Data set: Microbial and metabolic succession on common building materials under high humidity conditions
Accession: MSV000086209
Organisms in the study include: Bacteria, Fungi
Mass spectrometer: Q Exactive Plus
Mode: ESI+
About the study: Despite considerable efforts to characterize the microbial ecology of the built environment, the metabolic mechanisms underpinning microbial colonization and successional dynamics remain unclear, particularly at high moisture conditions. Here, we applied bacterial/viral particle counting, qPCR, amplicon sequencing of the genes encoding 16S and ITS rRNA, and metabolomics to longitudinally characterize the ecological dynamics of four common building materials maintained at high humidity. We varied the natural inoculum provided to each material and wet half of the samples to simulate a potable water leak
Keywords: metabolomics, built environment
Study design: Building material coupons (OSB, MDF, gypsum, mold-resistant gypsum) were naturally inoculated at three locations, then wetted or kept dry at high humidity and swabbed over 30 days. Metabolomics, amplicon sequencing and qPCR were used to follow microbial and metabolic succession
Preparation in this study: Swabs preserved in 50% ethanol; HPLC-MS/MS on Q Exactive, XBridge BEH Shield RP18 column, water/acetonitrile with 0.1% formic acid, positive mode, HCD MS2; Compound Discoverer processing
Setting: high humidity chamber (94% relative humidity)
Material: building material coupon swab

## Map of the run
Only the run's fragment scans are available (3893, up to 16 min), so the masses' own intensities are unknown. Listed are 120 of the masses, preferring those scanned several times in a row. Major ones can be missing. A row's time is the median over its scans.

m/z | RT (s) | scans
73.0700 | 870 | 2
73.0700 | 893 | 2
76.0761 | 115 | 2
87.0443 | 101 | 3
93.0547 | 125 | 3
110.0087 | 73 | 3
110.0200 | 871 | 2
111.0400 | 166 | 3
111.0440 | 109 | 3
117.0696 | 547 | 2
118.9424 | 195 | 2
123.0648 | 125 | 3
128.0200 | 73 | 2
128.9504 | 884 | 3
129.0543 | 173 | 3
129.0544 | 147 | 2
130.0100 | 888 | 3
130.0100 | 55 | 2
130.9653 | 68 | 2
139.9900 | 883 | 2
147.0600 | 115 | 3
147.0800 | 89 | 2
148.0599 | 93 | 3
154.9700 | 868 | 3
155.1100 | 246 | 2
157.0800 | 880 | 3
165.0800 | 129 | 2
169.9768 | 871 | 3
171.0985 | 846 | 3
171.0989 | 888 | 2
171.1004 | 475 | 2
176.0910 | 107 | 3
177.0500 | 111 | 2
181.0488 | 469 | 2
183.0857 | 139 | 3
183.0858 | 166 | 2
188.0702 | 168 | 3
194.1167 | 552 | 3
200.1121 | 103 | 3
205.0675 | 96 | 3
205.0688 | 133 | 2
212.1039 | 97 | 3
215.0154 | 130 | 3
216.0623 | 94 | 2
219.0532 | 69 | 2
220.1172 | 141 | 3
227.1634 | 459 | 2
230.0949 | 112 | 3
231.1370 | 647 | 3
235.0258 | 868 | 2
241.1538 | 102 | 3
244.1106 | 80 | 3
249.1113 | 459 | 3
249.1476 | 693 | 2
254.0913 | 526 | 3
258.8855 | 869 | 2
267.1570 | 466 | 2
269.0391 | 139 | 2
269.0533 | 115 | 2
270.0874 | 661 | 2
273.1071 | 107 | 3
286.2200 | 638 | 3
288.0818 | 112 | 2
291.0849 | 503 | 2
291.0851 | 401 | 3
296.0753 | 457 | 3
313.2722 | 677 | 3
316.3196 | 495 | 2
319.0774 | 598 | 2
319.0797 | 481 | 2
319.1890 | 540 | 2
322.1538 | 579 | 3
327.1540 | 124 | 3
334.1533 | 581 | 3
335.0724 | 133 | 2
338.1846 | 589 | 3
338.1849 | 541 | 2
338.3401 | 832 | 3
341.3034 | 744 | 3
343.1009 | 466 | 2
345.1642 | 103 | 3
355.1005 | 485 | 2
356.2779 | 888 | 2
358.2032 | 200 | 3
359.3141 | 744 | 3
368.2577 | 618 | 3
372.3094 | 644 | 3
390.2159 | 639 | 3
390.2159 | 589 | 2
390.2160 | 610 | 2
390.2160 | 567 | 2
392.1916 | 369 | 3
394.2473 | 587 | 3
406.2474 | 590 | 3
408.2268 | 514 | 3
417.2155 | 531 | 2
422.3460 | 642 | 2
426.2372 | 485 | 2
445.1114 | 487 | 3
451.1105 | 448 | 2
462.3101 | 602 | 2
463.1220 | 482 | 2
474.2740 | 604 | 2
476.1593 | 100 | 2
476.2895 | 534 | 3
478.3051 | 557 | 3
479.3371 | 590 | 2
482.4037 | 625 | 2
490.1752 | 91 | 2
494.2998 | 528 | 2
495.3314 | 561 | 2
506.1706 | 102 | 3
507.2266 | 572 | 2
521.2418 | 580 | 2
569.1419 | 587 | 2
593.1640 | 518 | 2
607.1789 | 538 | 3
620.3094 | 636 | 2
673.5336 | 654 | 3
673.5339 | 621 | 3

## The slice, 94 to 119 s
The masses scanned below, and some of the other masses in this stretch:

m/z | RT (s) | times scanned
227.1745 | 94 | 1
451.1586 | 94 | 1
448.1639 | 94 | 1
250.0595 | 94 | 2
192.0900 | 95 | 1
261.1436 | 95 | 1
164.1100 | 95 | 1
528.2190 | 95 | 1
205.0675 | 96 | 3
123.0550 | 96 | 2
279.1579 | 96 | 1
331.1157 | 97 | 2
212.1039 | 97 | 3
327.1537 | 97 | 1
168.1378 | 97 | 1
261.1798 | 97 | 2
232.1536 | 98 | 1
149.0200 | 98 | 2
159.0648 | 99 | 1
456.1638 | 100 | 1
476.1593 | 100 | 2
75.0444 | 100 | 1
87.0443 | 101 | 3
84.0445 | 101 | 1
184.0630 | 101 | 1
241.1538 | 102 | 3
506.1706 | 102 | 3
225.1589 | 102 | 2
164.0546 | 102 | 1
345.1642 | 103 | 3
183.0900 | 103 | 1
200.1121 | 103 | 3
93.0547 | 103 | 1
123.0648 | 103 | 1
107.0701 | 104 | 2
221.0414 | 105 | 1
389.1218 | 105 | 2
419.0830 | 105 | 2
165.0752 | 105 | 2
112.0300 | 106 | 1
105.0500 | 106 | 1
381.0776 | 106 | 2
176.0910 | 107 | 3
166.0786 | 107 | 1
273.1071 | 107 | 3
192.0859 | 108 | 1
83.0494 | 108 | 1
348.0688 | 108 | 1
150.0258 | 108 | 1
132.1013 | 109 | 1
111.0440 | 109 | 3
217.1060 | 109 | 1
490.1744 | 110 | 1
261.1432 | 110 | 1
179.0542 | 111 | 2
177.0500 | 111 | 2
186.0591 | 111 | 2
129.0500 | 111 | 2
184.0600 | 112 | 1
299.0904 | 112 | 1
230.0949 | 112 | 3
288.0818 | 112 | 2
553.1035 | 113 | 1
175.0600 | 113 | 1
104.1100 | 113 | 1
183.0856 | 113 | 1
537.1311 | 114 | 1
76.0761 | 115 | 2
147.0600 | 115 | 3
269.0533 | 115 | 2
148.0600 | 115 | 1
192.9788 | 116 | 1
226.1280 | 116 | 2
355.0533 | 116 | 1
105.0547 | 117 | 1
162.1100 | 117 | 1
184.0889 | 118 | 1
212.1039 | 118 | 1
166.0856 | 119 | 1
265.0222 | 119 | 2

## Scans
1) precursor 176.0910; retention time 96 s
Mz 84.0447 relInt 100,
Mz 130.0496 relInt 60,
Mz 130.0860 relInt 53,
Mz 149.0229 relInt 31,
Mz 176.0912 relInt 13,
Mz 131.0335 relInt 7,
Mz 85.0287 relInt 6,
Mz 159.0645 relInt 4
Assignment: [M+H]+ of C7H13NO4, probably Poly(gamma-ethyl L-glutamate), CCOC(=O)CCC(N)C(=O)O. Likely class: Carboxylic acids and derivatives.
Fragment ions:
- 84.0447 = C4H6NO+ (C3H8O3 lost)
- 85.0287 = C4H5O2+ (C3H9NO2 lost)
- 130.0496 = C5H8NO3+ (C2H6O lost)
- 130.0860 = C6H12NO2+ (CH2O2 lost)
- 131.0335 = C5H7O4+ (C2H7N lost)
- 159.0645 = C7H11O4+ (NH3 lost)
- 176.0912 = C7H14NO4+ precursor
Candidates for C7H13NO4 [M+H]+, with the chance of each:
- Poly(gamma-ethyl L-glutamate), CCOC(=O)CCC(N)C(=O)O (0.76)
- other (0.24)

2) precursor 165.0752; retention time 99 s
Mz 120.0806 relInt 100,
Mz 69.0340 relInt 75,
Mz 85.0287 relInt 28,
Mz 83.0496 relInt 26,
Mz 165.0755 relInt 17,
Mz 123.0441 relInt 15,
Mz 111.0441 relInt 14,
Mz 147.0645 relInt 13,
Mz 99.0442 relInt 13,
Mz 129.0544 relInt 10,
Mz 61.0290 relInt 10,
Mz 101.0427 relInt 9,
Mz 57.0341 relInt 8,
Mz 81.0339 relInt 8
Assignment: Neutral losses: H2O to 147.0645, 2 H2O to 129.0544, 3 H2O to 111.0441. Fragments with one fitting formula: 99.0442 C5H7O2+, 61.0290 C2H5O2+, 57.0341 C3H5O+.

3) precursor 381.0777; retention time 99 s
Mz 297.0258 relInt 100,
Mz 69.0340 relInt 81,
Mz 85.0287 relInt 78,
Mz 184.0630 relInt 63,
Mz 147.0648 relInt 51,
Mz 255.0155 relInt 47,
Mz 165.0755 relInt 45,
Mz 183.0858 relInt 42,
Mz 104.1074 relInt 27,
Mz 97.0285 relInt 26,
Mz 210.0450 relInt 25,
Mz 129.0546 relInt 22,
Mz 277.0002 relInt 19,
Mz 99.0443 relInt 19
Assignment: Candidate ion formulas, none certain: C13H21N2O7S2+ 0.11. Fragments with one fitting formula: 129.0546 C6H9O3+, 104.1074 C5H14NO+, 99.0443 C5H7O2+, 97.0285 C5H5O2+, 85.0287 C4H5O2+, 69.0340 C4H5O+.

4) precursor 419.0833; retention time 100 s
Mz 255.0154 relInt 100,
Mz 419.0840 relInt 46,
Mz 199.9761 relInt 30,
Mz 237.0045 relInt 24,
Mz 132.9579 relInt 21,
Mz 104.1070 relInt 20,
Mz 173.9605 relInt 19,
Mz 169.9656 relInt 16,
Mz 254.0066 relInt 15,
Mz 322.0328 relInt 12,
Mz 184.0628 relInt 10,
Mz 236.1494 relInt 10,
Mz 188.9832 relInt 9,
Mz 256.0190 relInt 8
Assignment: Candidate ion formulas, none certain: C18H19N4O4S2+ 0.16. Fragments with one fitting formula: 104.1070 C5H14NO+.

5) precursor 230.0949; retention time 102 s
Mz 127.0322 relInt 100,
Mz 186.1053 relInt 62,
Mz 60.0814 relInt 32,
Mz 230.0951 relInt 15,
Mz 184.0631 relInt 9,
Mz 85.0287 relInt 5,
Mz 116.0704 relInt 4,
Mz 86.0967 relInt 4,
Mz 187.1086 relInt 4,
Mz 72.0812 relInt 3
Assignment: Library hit: Ergothioneine; C9H16N3O2S; [M]+; C[N+](C)(C)C(Cc1c[nH]c(=S)[nH]1)C(=O)O. Belongs to Organic acids and derivatives > Carboxylic acids and derivatives.
Fragment ions:
- 60.0814 = C3H10N+ protonated trimethylamine
- 127.0322 = C5H7N2S+
- 186.1053 = C8H16N3S+ (CO2 lost)
- 230.0951 = C9H16N3O2S+ precursor

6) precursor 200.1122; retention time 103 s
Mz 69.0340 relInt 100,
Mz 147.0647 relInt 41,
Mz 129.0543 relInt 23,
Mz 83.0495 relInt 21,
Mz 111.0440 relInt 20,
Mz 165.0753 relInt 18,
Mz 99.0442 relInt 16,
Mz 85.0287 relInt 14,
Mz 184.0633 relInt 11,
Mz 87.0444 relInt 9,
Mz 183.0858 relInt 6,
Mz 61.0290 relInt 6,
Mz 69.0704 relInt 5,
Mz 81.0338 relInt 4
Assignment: [M+NH4]+ of C6H14O6. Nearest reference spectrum Mannitol, OCC(O)C(O)C(O)C(O)CO; the fit is partial, so an isomer is as likely.
Fragment ions:
- 61.0290 = C2H5O2+
- 69.0340 = C4H5O+
- 81.0338 = C5H5O+
- 83.0495 = C5H7O+
- 85.0287 = C4H5O2+
- 87.0444 = C4H7O2+
- 99.0442 = C5H7O2+
- 111.0440 = C6H7O2+
- 129.0543 = C6H9O3+
- 147.0647 = C6H11O4+ (2 H2O + NH3 lost)
- 165.0753 = C6H13O5+ (H2O + NH3 lost)
- 183.0858 = C6H15O6+ (NH3 lost)

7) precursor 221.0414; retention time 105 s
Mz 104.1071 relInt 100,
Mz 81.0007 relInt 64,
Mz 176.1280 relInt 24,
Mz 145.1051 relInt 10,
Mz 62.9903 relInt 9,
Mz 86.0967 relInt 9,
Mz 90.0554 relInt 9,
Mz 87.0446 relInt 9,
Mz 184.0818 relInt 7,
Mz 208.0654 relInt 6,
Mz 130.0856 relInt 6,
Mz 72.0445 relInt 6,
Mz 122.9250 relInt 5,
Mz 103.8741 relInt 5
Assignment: Appears at about the same time as scan 6, and together they fit one molecule, C6H14O6, as [M+NH4]+ there and [M+K]+ here. So this ion is probably C6H14KO6+.

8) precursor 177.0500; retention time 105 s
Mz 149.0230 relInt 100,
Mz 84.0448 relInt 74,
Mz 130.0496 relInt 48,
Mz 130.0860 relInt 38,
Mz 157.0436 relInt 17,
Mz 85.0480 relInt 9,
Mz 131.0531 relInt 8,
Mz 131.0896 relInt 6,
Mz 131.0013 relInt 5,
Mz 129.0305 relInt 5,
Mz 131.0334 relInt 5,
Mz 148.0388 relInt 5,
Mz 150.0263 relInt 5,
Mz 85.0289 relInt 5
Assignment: Best ion formula, uncertain: C5H9N2O5+. Much of the strong signal is not assigned to this ion.

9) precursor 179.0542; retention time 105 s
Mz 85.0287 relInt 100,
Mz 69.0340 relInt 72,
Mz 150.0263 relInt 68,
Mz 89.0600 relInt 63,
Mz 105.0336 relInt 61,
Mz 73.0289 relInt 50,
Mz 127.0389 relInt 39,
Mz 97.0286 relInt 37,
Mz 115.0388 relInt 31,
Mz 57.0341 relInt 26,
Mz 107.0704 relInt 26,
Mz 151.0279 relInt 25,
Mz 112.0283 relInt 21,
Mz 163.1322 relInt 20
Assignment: Ion C6H11O6+, likely [M+H]+ of C6H10O6; structure open.
Fragment ions:
- 57.0341 = C3H5O+
- 69.0340 = C4H5O+
- 73.0289 = C3H5O2+
- 85.0287 = C4H5O2+ (C2H6O4 lost)
- 89.0600 = C4H9O2+ (C2H2O4 lost)
- 97.0286 = C5H5O2+
- 107.0704 = C4H11O3+ (C2O3 lost)
- 115.0388 = C5H7O3+ (CH2O2 + H2O lost)
Candidates for C6H10O6 [M+H]+, with the chance of each:
- Glucono-1,5-lactone, O=C1OC(CO)C(O)C(O)C1O (0.21)
- 2,6-dioxabicyclo[3.2.1]octane-3,4,7,8-tetrol, OC1OC2C(O)OC(C1O)C2O (0.19)
- 2,3,3a,5,6,6a-hexahydrofuro[3,2-b]furan-2,3,5,6-tetrol, OC1OC2C(O)C(O)OC2C1O (0.08)
- other (0.52)

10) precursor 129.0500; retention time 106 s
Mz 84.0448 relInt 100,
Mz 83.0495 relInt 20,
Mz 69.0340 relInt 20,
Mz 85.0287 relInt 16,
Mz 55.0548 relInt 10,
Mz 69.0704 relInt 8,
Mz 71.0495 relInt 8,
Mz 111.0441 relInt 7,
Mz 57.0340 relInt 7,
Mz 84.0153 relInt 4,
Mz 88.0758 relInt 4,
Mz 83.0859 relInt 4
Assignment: Fragments with one fitting formula: 69.0704 C5H9+, 55.0548 C4H7+.

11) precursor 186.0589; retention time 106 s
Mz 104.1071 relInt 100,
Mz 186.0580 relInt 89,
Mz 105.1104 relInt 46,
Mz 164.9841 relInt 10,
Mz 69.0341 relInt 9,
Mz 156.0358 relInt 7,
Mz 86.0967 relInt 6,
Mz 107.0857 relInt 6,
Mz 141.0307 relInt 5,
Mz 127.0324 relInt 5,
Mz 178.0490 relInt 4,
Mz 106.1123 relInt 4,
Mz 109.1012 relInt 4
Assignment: Fragments with one fitting formula: 107.0857 C8H11+, 69.0341 C4H5O+.

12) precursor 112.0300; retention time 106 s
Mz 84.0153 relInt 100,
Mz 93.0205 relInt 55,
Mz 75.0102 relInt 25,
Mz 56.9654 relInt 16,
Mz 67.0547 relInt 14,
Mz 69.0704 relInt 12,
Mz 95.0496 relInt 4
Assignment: Unassigned.

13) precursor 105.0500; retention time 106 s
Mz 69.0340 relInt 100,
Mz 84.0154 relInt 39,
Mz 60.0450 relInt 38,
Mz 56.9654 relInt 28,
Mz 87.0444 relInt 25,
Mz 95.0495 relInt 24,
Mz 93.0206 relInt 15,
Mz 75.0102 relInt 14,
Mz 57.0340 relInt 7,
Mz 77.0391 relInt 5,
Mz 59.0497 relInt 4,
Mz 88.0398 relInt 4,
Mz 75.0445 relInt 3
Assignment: No confident match or formula.

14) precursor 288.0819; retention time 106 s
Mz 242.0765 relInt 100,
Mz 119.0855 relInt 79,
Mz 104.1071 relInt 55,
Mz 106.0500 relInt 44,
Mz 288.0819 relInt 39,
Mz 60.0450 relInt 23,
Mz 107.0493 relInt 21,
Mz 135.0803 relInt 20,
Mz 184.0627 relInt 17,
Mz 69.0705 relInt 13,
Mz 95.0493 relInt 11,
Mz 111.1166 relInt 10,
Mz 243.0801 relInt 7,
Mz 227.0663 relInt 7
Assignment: Formula only (level 4): C10H13N3O7, [M+H]+.
Fragment ions:
- 60.0450 = C2H6NO+
- 69.0705 = C5H9+
- 95.0493 = C6H7O+
- 106.0500 = C3H8NO3+
- 107.0493 = C7H7O+
- 119.0855 = C9H11+
- 135.0803 = C9H11O+
- 227.0663 = C9H11N2O5+ (CH3NO2 lost)
- 242.0765 = C9H12N3O5+ (CH2O2 lost)
- 288.0819 = C10H14N3O7+ precursor

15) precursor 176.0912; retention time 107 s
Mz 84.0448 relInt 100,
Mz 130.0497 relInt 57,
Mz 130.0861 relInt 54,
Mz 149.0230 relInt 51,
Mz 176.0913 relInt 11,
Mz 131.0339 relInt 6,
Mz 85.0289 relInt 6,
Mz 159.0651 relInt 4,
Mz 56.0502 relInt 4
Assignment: [M+H]+ of C7H13NO4, probably Poly(gamma-ethyl L-glutamate), CCOC(=O)CCC(N)C(=O)O. Likely class: Carboxylic acids and derivatives.
Fragment ions:
- 56.0502 = C3H6N+
- 84.0448 = C4H6NO+ (C3H8O3 lost)
- 85.0289 = C4H5O2+ (C3H9NO2 lost)
- 130.0497 = C5H8NO3+ (C2H6O lost)
- 130.0861 = C6H12NO2+ (CH2O2 lost)
- 131.0339 = C5H7O4+ (C2H7N lost)
- 159.0651 = C7H11O4+ (NH3 lost)
- 176.0913 = C7H14NO4+ precursor
Candidates for C7H13NO4 [M+H]+, with the chance of each:
- Poly(gamma-ethyl L-glutamate), CCOC(=O)CCC(N)C(=O)O (0.76)
- other (0.24)

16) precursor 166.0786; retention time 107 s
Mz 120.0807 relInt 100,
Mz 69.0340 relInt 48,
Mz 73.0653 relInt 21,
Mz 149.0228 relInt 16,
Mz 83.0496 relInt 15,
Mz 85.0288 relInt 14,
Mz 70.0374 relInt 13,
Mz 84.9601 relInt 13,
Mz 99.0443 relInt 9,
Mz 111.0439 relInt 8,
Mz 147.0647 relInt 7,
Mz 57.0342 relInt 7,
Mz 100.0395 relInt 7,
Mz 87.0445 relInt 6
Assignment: No annotation.

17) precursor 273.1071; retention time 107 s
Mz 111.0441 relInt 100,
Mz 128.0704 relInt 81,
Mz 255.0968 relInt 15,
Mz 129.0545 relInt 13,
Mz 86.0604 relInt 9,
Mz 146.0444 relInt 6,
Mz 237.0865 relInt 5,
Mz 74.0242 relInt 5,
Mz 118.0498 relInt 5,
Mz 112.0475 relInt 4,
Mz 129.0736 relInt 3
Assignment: Ion C11H17N2O6+, likely [M+H]+ of C11H16N2O6; structure open.
Fragment ions:
- 74.0242 = C2H4NO2+
- 86.0604 = C4H8NO+
- 111.0441 = C6H7O2+
- 118.0498 = C4H8NO3+
- 128.0704 = C6H10NO2+
- 129.0545 = C6H9O3+
- 146.0444 = C5H8NO4+
- 237.0865 = C11H13N2O4+ (2 H2O lost)
- 255.0968 = C11H15N2O5+ (H2O lost)

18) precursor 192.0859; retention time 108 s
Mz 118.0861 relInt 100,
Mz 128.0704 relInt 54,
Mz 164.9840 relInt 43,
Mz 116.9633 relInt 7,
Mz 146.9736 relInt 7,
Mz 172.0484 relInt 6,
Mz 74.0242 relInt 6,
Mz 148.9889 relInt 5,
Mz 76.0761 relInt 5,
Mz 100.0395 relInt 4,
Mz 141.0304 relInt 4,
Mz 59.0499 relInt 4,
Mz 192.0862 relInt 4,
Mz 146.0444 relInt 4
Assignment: Ion C7H14NO5+, likely [M+H]+ of C7H13NO5; structure open.
Fragment ions:
- 59.0499 = C3H7O+
- 74.0242 = C2H4NO2+
- 76.0761 = C3H10NO+
- 100.0395 = C4H6NO2+ (C3H8O3 lost)
- 118.0861 = C5H12NO2+ (C2H2O3 lost)
- 128.0704 = C6H10NO2+ (CH2O2 + H2O lost)
- 146.0444 = C5H8NO4+ (C2H6O lost)
- 192.0862 = C7H14NO5+ precursor

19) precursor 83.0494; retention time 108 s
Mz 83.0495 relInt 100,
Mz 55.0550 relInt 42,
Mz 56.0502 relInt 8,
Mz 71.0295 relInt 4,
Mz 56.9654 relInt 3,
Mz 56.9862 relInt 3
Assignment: Neutral losses: CO to 55.0550. Fragments with one fitting formula: 55.0550 C4H7+.

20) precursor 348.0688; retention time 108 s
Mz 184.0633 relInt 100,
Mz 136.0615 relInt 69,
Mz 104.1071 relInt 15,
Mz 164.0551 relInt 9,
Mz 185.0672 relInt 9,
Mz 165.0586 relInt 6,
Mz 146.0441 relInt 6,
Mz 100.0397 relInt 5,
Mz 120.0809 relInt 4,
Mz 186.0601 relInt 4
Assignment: [M+H]+ of C10H14N5O7P, probably adenosine 5'-monophosphate, Nc1ncnc2c1ncn2C1OC(COP(=O)(O)O)C(O)C1O. Likely class: Purine nucleotides.
Fragment ions:
- 100.0397 = C4H6NO2+
- 120.0809 = C8H10N+
- 136.0615 = C5H6N5+ protonated adenine
- 146.0441 = C5H8NO4+
Candidates for C10H14N5O7P [M+H]+, with the chance of each:
- adenosine 5'-monophosphate, Nc1ncnc2c1ncn2C1OC(COP(=O)(O)O)C(O)C1O (0.83)
- 2'-Adenylic acid, Nc1ncnc2c1ncn2C1OC(CO)C(O)C1OP(=O)(O)O (0.05)
- 3'-AMP, Nc1ncnc2c1ncn2C1OC(CO)C(OP(=O)(O)O)C1O (0.05)
- other (0.07)

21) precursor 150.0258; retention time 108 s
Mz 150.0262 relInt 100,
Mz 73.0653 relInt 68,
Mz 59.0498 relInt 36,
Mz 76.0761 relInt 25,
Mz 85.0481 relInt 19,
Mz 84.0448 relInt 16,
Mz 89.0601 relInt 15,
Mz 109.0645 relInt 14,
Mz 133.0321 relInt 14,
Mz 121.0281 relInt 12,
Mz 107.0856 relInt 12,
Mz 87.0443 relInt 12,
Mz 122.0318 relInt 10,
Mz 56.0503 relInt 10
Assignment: Best ion formula, uncertain: C8H5O3+. What was isolated is the M+1 isotope of that ion.

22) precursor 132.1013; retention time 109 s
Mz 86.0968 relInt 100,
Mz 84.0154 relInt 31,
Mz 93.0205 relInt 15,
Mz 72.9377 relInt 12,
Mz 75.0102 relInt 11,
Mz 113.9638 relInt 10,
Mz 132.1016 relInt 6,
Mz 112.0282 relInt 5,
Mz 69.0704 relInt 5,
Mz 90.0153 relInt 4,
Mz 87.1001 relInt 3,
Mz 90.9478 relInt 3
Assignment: Ion C6H14NO2+, likely [M+H]+ of C6H13NO2; structure open. Likely class: Carboxylic acids and derivatives.
Fragment ions:
- 69.0704 = C5H9+ (CH5NO2 lost)
- 86.0968 = C5H12N+ (CH2O2 lost)
- 132.1016 = C6H14NO2+ precursor
Candidates for C6H13NO2 [M+H]+, with the chance of each:
- Leucine, CC(C)CC(N)C(=O)O (0.24)
- Isoleucine, CCC(C)C(N)C(=O)O (0.11)
- Norleucine, CCCCC(N)C(=O)O (0.03)
- other (0.62)

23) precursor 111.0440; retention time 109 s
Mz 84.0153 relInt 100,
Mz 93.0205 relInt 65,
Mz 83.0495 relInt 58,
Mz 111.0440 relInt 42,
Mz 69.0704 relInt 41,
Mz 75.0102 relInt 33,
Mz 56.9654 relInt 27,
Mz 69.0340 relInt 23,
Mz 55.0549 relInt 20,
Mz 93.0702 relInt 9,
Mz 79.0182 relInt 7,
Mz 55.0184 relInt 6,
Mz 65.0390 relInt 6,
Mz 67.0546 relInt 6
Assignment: Composition C6H7O2+; not identified further. Much of the strong signal is not assigned to this ion.

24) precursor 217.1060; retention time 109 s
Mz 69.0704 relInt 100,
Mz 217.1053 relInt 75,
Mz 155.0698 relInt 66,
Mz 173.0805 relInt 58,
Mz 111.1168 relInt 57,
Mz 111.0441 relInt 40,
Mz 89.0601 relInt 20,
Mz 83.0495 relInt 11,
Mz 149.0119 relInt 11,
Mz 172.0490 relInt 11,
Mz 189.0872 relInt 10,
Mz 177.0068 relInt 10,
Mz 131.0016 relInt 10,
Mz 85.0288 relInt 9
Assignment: Ion C10H17O5+, likely [M+H]+ of C10H16O5; structure open.
Fragment ions:
- 69.0704 = C5H9+
- 83.0495 = C5H7O+
- 85.0288 = C4H5O2+
- 89.0601 = C4H9O2+
- 111.0441 = C6H7O2+
- 111.1168 = C8H15+
- 155.0698 = C8H11O3+ (C2H6O2 lost)
- 173.0805 = C8H13O4+ (C2H4O lost)
- 217.1053 = C10H17O5+ precursor

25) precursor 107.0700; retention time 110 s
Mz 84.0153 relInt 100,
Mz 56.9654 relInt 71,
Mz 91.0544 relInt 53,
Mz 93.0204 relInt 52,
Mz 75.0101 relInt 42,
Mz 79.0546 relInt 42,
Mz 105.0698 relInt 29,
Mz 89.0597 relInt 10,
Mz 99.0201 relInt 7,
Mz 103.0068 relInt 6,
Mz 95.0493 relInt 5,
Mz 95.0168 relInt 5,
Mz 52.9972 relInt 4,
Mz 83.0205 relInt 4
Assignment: Ion C4H11O3+, likely [M+H]+ of C4H10O3; structure open. Much of the strong signal is not assigned to this ion.

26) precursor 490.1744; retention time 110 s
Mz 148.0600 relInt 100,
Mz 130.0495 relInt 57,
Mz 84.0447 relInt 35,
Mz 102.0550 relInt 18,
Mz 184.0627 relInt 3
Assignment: Probably not a sample metabolite as such: magnesium adduct ion, MgC17H30N4O11+.

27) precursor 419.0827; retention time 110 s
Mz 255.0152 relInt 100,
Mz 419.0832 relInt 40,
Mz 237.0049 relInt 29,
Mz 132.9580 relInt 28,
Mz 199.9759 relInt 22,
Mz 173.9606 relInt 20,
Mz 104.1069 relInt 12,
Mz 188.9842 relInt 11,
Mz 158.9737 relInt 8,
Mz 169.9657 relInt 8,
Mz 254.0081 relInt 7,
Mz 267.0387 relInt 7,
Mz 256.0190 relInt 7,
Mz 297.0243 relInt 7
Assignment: Candidate ion formulas, none certain: C18H19N4O4S2+ 0.26. Fragments with one fitting formula: 104.1069 C5H14NO+.

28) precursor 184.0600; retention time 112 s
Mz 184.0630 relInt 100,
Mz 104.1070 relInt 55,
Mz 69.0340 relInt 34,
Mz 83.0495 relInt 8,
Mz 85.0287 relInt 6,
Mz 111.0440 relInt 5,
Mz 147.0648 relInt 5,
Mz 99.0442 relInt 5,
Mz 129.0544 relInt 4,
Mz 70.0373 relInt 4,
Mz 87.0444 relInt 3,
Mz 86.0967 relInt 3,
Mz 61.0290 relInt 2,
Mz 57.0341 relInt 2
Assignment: Fragments with one fitting formula: 111.0440 C6H7O2+, 99.0442 C5H7O2+, 87.0444 C4H7O2+, 85.0287 C4H5O2+, 83.0495 C5H7O+, 69.0340 C4H5O+.

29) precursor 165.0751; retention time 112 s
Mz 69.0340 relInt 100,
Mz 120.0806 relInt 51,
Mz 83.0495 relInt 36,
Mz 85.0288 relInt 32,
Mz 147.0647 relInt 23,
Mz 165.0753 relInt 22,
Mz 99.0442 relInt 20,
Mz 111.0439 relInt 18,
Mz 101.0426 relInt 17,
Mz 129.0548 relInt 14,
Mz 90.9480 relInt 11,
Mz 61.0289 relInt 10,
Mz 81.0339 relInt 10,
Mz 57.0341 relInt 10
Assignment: Appears at about the same time as scan 6, and the two masses fit one molecule, C6H14O6, as [M+NH4]+ there and [M+H-H2O]+ here. Without that clue: Neutral losses: H2O to 147.0647, 2 H2O to 129.0548, 3 H2O to 111.0439. Fragments with one fitting formula: 99.0442 C5H7O2+, 61.0289 C2H5O2+, 57.0341 C3H5O+.

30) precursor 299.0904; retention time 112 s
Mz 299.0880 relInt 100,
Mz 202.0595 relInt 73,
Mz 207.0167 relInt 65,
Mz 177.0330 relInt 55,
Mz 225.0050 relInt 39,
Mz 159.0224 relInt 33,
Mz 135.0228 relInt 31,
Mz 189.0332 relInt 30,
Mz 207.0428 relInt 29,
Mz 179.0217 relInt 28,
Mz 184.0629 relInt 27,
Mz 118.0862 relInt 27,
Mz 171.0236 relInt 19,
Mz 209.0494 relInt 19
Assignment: Fragments with one fitting formula: 118.0862 C5H12NO2+.

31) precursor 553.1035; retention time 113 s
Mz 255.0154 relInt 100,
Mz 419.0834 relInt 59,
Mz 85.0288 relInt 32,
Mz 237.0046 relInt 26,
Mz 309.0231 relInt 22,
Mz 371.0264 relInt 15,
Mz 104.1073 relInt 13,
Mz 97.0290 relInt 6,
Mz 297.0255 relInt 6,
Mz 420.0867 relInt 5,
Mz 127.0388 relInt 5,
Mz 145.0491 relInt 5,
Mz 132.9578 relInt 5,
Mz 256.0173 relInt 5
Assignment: Fragments with one fitting formula: 127.0388 C6H7O3+, 104.1073 C5H14NO+, 97.0290 C5H5O2+, 85.0288 C4H5O2+.

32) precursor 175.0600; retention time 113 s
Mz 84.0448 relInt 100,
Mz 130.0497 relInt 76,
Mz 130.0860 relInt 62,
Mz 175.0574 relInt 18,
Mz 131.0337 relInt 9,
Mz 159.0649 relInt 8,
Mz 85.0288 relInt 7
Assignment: Fragments with one fitting formula: 130.0497 C5H8NO3+, 85.0288 C4H5O2+, 84.0448 C4H6NO+.

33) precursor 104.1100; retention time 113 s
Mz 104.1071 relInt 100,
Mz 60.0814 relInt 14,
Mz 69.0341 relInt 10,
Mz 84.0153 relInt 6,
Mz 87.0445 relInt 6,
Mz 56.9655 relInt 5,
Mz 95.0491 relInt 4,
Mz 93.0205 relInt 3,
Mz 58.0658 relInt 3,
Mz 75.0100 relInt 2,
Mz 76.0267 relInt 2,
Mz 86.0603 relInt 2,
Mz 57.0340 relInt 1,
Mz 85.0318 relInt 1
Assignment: Not annotated.

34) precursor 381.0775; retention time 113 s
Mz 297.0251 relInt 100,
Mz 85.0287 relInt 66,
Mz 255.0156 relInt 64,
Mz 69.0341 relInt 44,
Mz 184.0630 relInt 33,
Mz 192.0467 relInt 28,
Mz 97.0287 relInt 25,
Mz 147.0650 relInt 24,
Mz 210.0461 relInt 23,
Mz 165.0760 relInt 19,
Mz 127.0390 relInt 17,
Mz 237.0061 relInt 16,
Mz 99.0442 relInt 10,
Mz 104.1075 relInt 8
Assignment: Fragments with one fitting formula: 127.0390 C6H7O3+, 104.1075 C5H14NO+, 99.0442 C5H7O2+, 97.0287 C5H5O2+, 85.0287 C4H5O2+, 69.0341 C4H5O+.

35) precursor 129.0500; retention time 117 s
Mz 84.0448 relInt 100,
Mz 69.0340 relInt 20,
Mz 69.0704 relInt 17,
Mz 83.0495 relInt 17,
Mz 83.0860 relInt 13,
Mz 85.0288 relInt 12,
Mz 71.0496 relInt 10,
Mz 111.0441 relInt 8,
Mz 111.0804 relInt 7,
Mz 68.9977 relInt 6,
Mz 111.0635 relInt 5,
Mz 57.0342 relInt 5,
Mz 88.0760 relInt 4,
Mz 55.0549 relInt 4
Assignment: Fragments with one fitting formula: 69.0704 C5H9+.

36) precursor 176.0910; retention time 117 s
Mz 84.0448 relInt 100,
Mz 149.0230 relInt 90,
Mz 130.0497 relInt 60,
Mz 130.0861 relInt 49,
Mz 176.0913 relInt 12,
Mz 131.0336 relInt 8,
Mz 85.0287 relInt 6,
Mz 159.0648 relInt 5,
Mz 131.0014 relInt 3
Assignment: [M+H]+ of C7H13NO4, probably Poly(gamma-ethyl L-glutamate), CCOC(=O)CCC(N)C(=O)O. Likely class: Carboxylic acids and derivatives.
Fragment ions:
- 84.0448 = C4H6NO+ (C3H8O3 lost)
- 85.0287 = C4H5O2+ (C3H9NO2 lost)
- 130.0497 = C5H8NO3+ (C2H6O lost)
- 130.0861 = C6H12NO2+ (CH2O2 lost)
- 131.0336 = C5H7O4+ (C2H7N lost)
- 159.0648 = C7H11O4+ (NH3 lost)
- 176.0913 = C7H14NO4+ precursor
Candidates for C7H13NO4 [M+H]+, with the chance of each:
- Poly(gamma-ethyl L-glutamate), CCOC(=O)CCC(N)C(=O)O (0.74)
- other (0.26)

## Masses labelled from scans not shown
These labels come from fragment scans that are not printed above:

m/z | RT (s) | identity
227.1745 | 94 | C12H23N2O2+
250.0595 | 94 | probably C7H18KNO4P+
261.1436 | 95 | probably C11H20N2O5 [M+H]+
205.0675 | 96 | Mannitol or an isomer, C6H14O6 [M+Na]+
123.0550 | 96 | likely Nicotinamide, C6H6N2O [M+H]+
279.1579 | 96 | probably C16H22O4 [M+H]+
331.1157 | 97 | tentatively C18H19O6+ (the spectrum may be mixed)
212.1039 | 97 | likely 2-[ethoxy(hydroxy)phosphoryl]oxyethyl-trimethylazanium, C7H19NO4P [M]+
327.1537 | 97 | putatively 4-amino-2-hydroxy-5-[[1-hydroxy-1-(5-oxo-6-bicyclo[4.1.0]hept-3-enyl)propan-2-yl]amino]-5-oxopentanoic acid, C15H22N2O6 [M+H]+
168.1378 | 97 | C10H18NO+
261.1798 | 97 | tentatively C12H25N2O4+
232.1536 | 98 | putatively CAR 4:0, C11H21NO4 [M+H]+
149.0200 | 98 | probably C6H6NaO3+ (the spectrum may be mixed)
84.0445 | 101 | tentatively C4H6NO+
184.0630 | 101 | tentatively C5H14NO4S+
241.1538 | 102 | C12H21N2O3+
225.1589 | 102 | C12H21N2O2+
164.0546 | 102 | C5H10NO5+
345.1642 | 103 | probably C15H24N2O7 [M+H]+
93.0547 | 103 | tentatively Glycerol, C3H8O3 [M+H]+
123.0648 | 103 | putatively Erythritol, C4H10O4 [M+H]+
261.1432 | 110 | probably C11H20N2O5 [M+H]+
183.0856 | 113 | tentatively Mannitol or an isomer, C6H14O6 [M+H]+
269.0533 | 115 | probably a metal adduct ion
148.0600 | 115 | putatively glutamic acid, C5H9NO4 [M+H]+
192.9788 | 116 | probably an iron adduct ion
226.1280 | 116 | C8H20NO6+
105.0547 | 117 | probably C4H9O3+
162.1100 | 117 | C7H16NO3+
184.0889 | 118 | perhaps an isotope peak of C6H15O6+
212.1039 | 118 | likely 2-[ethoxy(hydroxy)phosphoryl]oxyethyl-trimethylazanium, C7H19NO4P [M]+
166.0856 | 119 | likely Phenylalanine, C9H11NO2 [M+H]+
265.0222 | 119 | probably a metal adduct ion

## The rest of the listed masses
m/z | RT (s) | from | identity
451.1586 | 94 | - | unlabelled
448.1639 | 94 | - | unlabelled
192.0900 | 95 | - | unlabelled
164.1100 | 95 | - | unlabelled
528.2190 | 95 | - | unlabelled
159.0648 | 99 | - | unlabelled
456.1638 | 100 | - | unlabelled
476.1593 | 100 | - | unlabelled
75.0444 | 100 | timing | probably [M+H-H2O]+ of the molecule that gives 93.0547 (tentatively Glycerol)
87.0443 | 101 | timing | probably [M+H-2H2O]+ of the molecule that gives 123.0648 (putatively Erythritol)
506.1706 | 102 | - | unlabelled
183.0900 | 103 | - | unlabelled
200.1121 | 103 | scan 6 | tentatively Mannitol or an isomer, C6H14O6 [M+NH4]+
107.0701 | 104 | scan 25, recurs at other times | probably C4H10O3 [M+H]+ (the spectrum may be mixed) (perhaps background, or a peak's tail)
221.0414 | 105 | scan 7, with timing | probably [M+K]+ of the molecule that gives 200.1121 (tentatively Mannitol or an isomer)
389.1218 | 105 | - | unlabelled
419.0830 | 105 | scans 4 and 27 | unlabelled
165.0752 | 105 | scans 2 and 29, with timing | probably [M+H-H2O]+ of the molecule that gives 200.1121 (tentatively Mannitol or an isomer)
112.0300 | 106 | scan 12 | unlabelled
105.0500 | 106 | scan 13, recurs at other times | unlabelled (perhaps background, or a peak's tail)
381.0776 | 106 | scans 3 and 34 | unlabelled
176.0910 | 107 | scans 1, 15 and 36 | likely Poly(gamma-ethyl L-glutamate), C7H13NO4 [M+H]+
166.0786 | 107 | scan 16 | unlabelled
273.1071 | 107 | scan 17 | probably C11H16N2O6 [M+H]+
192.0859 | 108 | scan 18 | probably C7H13NO5 [M+H]+
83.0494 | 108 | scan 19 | unlabelled
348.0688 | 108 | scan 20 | likely adenosine 5'-monophosphate, C10H14N5O7P [M+H]+
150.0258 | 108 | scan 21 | perhaps an isotope peak of C8H5O3+
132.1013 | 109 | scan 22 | probably C6H13NO2 [M+H]+
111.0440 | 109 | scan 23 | probably C6H7O2+ (the spectrum may be mixed)
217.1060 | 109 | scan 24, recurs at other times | probably C10H16O5 [M+H]+ (perhaps background, or a peak's tail)
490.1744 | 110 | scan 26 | probably a magnesium adduct ion
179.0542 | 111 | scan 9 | probably C6H10O6 [M+H]+
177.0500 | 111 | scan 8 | tentatively C5H9N2O5+ (the spectrum may be mixed)
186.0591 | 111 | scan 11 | unlabelled
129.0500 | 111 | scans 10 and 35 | unlabelled
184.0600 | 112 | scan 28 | unlabelled
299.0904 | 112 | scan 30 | unlabelled
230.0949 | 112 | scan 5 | putatively Ergothioneine, C9H16N3O2S [M]+
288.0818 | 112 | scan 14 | probably C10H13N3O7 [M+H]+
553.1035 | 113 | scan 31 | unlabelled
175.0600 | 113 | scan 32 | unlabelled
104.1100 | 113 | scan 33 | unlabelled
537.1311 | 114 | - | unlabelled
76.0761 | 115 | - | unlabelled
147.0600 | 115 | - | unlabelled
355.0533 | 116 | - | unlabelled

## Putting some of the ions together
- At 103 s, 3 masses probably come from one molecule, tentatively Mannitol or an isomer (C6H14O6): 200.1121 [M+NH4]+, 221.0414 [M+K]+ and 165.0752 [M+H-H2O]+.
- At 103 s, 2 masses probably come from one molecule, tentatively Glycerol (C3H8O3): 93.0547 [M+H]+ and 75.0444 [M+H-H2O]+.
- At 103 s, 2 masses probably come from one molecule, putatively Erythritol (C4H10O4): 123.0648 [M+H]+ and 87.0443 [M+H-2H2O]+.